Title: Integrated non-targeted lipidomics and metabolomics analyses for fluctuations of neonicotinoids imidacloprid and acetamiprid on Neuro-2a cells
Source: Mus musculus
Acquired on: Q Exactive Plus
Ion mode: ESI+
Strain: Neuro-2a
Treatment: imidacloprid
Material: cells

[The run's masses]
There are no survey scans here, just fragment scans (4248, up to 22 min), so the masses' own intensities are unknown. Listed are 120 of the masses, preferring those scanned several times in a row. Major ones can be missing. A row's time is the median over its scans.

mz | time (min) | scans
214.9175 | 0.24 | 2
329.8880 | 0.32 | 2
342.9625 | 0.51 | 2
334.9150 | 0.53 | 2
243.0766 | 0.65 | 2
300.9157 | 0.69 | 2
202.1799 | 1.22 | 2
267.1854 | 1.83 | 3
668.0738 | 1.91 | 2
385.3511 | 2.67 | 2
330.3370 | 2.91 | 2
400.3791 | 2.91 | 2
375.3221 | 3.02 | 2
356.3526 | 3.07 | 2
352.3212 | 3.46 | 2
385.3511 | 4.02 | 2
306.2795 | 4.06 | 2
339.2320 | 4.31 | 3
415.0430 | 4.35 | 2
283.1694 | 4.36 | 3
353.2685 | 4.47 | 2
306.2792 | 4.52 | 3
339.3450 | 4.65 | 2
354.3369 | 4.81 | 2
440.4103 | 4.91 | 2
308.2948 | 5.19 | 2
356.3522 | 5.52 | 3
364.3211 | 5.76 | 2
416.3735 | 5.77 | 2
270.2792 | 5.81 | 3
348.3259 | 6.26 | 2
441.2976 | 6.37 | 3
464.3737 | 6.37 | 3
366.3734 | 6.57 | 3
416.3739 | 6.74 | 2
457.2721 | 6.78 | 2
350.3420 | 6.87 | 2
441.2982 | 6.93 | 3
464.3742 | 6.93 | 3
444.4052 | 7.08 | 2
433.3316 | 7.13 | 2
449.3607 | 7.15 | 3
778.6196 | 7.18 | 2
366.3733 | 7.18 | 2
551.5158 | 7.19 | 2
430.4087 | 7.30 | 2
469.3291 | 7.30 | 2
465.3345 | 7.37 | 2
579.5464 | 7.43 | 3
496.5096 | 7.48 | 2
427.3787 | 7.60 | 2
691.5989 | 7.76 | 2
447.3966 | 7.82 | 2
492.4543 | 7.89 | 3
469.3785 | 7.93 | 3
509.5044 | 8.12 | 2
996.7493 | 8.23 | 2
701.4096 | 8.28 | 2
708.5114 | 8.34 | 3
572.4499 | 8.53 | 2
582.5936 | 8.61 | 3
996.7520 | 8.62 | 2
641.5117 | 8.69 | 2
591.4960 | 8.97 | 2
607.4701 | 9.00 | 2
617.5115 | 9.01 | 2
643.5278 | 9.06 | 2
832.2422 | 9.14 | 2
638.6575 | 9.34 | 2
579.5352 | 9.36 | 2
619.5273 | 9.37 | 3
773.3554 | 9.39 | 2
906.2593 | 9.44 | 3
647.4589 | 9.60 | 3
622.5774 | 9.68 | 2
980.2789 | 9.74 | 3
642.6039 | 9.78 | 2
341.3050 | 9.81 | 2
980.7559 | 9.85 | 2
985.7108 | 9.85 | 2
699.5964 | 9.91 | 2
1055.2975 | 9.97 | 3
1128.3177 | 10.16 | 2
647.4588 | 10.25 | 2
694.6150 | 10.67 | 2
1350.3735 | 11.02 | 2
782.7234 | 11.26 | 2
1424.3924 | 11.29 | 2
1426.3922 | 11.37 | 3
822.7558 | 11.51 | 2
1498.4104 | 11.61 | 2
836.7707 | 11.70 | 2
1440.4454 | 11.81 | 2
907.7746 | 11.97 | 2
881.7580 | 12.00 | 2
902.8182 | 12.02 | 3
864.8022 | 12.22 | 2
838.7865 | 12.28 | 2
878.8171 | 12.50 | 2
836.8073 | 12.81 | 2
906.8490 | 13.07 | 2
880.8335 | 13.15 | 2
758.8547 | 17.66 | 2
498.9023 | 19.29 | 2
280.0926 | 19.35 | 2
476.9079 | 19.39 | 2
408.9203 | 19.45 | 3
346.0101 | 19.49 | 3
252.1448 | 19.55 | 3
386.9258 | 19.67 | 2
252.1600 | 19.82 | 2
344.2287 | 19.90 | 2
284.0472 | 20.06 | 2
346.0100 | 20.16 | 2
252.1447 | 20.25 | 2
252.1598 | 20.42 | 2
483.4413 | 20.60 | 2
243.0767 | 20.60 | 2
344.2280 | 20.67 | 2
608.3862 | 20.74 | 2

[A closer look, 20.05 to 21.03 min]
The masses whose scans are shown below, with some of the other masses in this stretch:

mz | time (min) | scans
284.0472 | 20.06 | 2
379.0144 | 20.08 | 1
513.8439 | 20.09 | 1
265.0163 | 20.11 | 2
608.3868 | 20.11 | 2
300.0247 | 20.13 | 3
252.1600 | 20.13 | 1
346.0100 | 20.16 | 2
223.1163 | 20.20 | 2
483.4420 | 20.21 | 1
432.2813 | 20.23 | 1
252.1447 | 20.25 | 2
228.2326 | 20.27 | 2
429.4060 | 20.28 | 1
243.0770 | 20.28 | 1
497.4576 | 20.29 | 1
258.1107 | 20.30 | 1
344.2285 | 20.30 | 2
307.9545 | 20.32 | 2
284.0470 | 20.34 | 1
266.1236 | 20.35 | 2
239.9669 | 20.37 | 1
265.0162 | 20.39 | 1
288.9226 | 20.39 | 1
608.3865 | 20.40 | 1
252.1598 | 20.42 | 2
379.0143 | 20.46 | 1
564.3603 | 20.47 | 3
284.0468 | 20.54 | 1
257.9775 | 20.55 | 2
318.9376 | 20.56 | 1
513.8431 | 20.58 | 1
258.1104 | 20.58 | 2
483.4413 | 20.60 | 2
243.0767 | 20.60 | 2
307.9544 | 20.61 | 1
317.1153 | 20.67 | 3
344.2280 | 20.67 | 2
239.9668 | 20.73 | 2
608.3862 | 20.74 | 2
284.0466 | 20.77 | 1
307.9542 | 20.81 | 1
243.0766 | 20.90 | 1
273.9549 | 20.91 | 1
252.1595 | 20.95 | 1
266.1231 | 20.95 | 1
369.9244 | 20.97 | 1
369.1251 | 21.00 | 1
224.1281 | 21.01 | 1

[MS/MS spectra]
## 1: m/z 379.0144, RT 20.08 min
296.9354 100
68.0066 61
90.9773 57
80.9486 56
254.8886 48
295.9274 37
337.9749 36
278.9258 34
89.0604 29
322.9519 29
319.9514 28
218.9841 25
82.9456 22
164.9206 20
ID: Reads as inorganic or metal-containing ion.

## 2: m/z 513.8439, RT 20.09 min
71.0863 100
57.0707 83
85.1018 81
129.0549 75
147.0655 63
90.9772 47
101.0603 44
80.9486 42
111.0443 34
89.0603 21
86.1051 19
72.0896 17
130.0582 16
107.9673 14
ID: Small ions: 101.0603 C5H9O2+, 89.0603 C4H9O2+, 85.1018 C6H13+, 71.0863 C5H11+, 57.0707 C4H9+. Commonly read as 89.0603 (polyethylene glycol unit), though other structures fit. No confident formula. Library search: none.

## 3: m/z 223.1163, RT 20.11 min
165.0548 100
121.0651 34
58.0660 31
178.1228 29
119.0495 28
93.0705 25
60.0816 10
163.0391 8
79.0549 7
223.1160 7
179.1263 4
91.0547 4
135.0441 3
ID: Tentative composition C12H16NO3+. What was isolated is the M+1 isotope of that ion.

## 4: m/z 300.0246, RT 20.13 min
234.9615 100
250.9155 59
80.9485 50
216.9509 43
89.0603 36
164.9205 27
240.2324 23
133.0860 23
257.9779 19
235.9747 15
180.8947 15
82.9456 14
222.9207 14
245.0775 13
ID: Reads as inorganic or metal-containing ion.

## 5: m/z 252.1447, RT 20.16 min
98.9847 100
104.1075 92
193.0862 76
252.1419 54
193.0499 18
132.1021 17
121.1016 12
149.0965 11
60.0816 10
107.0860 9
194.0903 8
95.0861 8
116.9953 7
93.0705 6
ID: Small ions: 104.1075 C5H14NO+, 60.0816 C3H10N+. Commonly read as 104.1075 (choline), though other structures fit. No confident formula. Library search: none.

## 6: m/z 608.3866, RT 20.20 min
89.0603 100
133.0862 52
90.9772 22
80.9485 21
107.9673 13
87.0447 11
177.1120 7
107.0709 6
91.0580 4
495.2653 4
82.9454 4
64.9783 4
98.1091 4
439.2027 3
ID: [M+NH4]+ of C26H54O14; best candidate, uncertain: HO-PEG13-OH, OCCOCCOCCOCCOCCOCCOCCOCCOCCOCCOCCOCCOCCO. Class: Organooxygen compounds.
Candidates for C26H54O14 [M+NH4]+, with the chance of each:
HO-PEG13-OH, OCCOCCOCCOCCOCCOCCOCCOCCOCCOCCOCCOCCOCCO (57%)
other (43%)
Peaks:
177.1120 C8H17O4+
133.0862 C6H13O3+
107.0709 C4H11O3+
89.0603 C4H9O2+
87.0447 C4H7O2+

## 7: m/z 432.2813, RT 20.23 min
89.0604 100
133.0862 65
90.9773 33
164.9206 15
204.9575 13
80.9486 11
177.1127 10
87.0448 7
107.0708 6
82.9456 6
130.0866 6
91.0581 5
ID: [M+NH4]+ of C18H38O10; probably Nonaethylene glycol, OCCOCCOCCOCCOCCOCCOCCOCCOCCO or a near isomer. Class: Organooxygen compounds.
Candidates for C18H38O10 [M+NH4]+, with the chance of each:
Nonaethylene glycol, OCCOCCOCCOCCOCCOCCOCCOCCOCCO (41%)
other (59%)
Peaks:
177.1127 C8H17O4+
133.0862 C6H13O3+
107.0708 C4H11O3+
89.0604 C4H9O2+
87.0448 C4H7O2+

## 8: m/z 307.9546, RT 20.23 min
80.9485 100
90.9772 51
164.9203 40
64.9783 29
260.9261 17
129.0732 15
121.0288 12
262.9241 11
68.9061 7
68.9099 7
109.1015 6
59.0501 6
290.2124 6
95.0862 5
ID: Reads as inorganic or metal-containing ion.

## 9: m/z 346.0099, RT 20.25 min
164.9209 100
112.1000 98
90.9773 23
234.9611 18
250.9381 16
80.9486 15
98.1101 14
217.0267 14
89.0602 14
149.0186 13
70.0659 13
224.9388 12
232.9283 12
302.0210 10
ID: Small ions: 89.0602 C4H9O2+, 70.0659 C4H8N+. No confident formula. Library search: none.

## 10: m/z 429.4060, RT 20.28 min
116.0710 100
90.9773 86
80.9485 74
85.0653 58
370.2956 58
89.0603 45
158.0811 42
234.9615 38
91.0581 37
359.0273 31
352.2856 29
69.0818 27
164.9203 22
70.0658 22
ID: Small ions: 116.0710 C5H10NO2+, 89.0603 C4H9O2+, 85.0653 C5H9O+, 70.0658 C4H8N+. Commonly read as 89.0603 (polyethylene glycol unit), 70.0658 (proline immonium), though other structures fit. No confident formula. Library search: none.

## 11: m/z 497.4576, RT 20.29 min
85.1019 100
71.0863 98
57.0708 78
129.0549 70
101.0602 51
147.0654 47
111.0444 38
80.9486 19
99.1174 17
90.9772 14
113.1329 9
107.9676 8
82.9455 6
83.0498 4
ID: Formula candidates: C31H61O4+, score 0.76. If right, neutral C31H60O4, [M+H]+. If C31H61O4+: assigned ions: 147.0654 C6H11O4+, 129.0549 C6H9O3+, 113.1329 C8H17+, 111.0444 C6H7O2+, 101.0602 C5H9O2+, 99.1174 C7H15+, 85.1019 C6H13+, 83.0498 C5H7O+, 71.0863 C5H11+, 57.0708 C4H9+. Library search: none.

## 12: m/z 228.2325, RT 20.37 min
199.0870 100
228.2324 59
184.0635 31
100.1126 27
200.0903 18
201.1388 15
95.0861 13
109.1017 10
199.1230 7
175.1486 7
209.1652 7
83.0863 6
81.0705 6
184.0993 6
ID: Tentative composition C14H30NO+. The call may need more than this one scan. Some main peaks are unassigned, so the spectrum may be mixed.

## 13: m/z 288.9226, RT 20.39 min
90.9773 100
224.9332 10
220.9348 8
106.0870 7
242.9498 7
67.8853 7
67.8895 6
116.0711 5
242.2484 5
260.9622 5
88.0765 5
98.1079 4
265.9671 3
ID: Reads as inorganic or metal-containing ion.

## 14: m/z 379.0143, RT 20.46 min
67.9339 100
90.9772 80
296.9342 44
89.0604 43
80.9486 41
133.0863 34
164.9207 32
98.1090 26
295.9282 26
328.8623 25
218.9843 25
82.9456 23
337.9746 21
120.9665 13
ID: Reads as inorganic or metal-containing ion.

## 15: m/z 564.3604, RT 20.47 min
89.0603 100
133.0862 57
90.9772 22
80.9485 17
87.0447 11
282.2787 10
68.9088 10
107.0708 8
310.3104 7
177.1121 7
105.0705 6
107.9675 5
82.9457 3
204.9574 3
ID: [M+NH4]+ of C24H50O13; probably dodecaethylene glycol, OCCOCCOCCOCCOCCOCCOCCOCCOCCOCCOCCOCCO or a near isomer.
Candidates for C24H50O13 [M+NH4]+, with the chance of each:
dodecaethylene glycol, OCCOCCOCCOCCOCCOCCOCCOCCOCCOCCOCCOCCO (45%)
other (55%)
Peaks:
310.3104 C20H40NO+
177.1121 C8H17O4+
133.0862 C6H13O3+
107.0708 C4H11O3+
105.0705 C8H9+
89.0603 C4H9O2+
87.0447 C4H7O2+

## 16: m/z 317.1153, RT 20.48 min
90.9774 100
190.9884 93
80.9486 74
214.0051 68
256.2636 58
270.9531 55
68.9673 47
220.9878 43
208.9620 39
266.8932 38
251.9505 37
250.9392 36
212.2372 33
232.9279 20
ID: No confident formula. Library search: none.

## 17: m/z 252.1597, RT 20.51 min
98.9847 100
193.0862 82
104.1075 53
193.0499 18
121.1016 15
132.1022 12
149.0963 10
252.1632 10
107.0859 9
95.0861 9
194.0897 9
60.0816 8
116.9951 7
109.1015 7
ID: Neutral losses: C3H9N to 193.0862. Small ions: 121.1016 C9H13+, 109.1015 C8H13+, 107.0859 C8H11+, 104.1075 C5H14NO+, 95.0861 C7H11+, 60.0816 C3H10N+. Commonly read as 104.1075 (choline), though other structures fit. No confident formula. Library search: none.

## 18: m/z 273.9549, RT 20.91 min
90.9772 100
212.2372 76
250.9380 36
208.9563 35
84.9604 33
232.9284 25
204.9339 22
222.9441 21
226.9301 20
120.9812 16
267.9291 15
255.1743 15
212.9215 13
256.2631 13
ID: Reads as inorganic or metal-containing ion.

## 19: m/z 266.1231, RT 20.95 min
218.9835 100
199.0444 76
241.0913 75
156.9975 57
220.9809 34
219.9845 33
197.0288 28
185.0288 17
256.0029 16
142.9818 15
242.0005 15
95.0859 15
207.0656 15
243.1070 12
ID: Small ions: 95.0859 C7H11+. No confident formula. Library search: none.

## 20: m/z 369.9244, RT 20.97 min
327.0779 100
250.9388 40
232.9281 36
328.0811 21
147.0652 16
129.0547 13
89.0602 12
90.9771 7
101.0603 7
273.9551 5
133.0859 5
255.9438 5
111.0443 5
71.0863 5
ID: Small ions: 101.0603 C5H9O2+, 89.0602 C4H9O2+. No confident formula. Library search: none.

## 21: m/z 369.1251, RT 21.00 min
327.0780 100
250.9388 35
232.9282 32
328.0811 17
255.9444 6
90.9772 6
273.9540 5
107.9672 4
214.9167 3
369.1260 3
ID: [M+H]+ of C21H21O4P; probably 2-Isopropylphenyl diphenyl phosphate, CC(C)c1ccccc1OP(=O)(Oc1ccccc1)Oc1ccccc1 or a near isomer.
Candidates for C21H21O4P [M+H]+, with the chance of each:
2-Isopropylphenyl diphenyl phosphate, CC(C)c1ccccc1OP(=O)(Oc1ccccc1)Oc1ccccc1 (26%)
diphenyl (4-propan-2-ylphenyl) phosphate, CC(C)c1ccc(OP(=O)(Oc2ccccc2)Oc2ccccc2)cc1 (9%)
other (65%)
Peaks:
369.1260 C21H22O4P+ precursor
327.0780 C18H16O4P+ (C3H6 lost)

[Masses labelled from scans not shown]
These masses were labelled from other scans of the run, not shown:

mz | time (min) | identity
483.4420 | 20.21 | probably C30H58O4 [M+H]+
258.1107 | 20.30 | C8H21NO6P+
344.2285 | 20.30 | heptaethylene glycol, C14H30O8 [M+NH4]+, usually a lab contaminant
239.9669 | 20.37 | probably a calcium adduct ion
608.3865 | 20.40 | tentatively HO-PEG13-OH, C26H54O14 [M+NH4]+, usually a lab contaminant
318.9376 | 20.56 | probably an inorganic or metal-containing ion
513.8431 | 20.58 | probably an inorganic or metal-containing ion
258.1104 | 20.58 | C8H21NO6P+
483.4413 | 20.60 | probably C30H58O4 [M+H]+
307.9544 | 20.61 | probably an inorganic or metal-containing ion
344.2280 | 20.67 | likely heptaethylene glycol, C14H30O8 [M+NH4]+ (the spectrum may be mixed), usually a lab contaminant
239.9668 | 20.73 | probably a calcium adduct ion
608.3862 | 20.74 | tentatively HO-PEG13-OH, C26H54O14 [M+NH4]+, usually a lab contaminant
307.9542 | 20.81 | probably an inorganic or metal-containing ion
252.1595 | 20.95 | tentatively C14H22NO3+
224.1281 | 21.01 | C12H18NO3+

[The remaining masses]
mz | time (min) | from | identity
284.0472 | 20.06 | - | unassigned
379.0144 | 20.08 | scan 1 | probably an inorganic or metal-containing ion
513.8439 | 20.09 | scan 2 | unassigned
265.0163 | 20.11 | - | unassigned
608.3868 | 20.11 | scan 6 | tentatively HO-PEG13-OH, C26H54O14 [M+NH4]+, usually a lab contaminant
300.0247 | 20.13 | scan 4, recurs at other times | probably an inorganic or metal-containing ion (perhaps background, or a peak's tail)
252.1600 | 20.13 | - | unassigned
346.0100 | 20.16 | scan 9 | unassigned
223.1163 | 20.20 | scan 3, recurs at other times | perhaps an isotope peak of C12H16NO3+ (perhaps background, or a peak's tail)
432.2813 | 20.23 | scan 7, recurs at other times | likely Nonaethylene glycol or an isomer, C18H38O10 [M+NH4]+, usually a lab contaminant (perhaps background, or a peak's tail)
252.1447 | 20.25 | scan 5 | unassigned
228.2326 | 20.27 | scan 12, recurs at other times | tentatively C14H30NO+ (the spectrum may be mixed) (perhaps background, or a peak's tail)
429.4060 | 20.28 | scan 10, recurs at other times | unassigned (perhaps background, or a peak's tail)
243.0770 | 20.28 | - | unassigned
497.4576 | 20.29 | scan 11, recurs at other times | unassigned (perhaps background, or a peak's tail)
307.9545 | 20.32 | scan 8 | probably an inorganic or metal-containing ion
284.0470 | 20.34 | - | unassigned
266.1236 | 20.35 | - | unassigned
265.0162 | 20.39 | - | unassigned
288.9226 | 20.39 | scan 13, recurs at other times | probably an inorganic or metal-containing ion (perhaps background, or a peak's tail)
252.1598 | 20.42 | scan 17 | unassigned
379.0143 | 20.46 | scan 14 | probably an inorganic or metal-containing ion
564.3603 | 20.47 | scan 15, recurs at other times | likely dodecaethylene glycol or an isomer, C24H50O13 [M+NH4]+, usually a lab contaminant (perhaps background, or a peak's tail)
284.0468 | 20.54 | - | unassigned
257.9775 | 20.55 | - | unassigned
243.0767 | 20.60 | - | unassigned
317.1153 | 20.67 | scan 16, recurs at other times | unassigned (perhaps background, or a peak's tail)
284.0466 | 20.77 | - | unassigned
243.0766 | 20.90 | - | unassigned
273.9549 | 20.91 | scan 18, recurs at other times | probably an inorganic or metal-containing ion (perhaps background, or a peak's tail)
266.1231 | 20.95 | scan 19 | unassigned
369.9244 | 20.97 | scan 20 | unassigned
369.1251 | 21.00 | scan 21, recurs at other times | likely 2-Isopropylphenyl diphenyl phosphate or an isomer, C21H21O4P [M+H]+, usually a lab contaminant (perhaps background, or a peak's tail)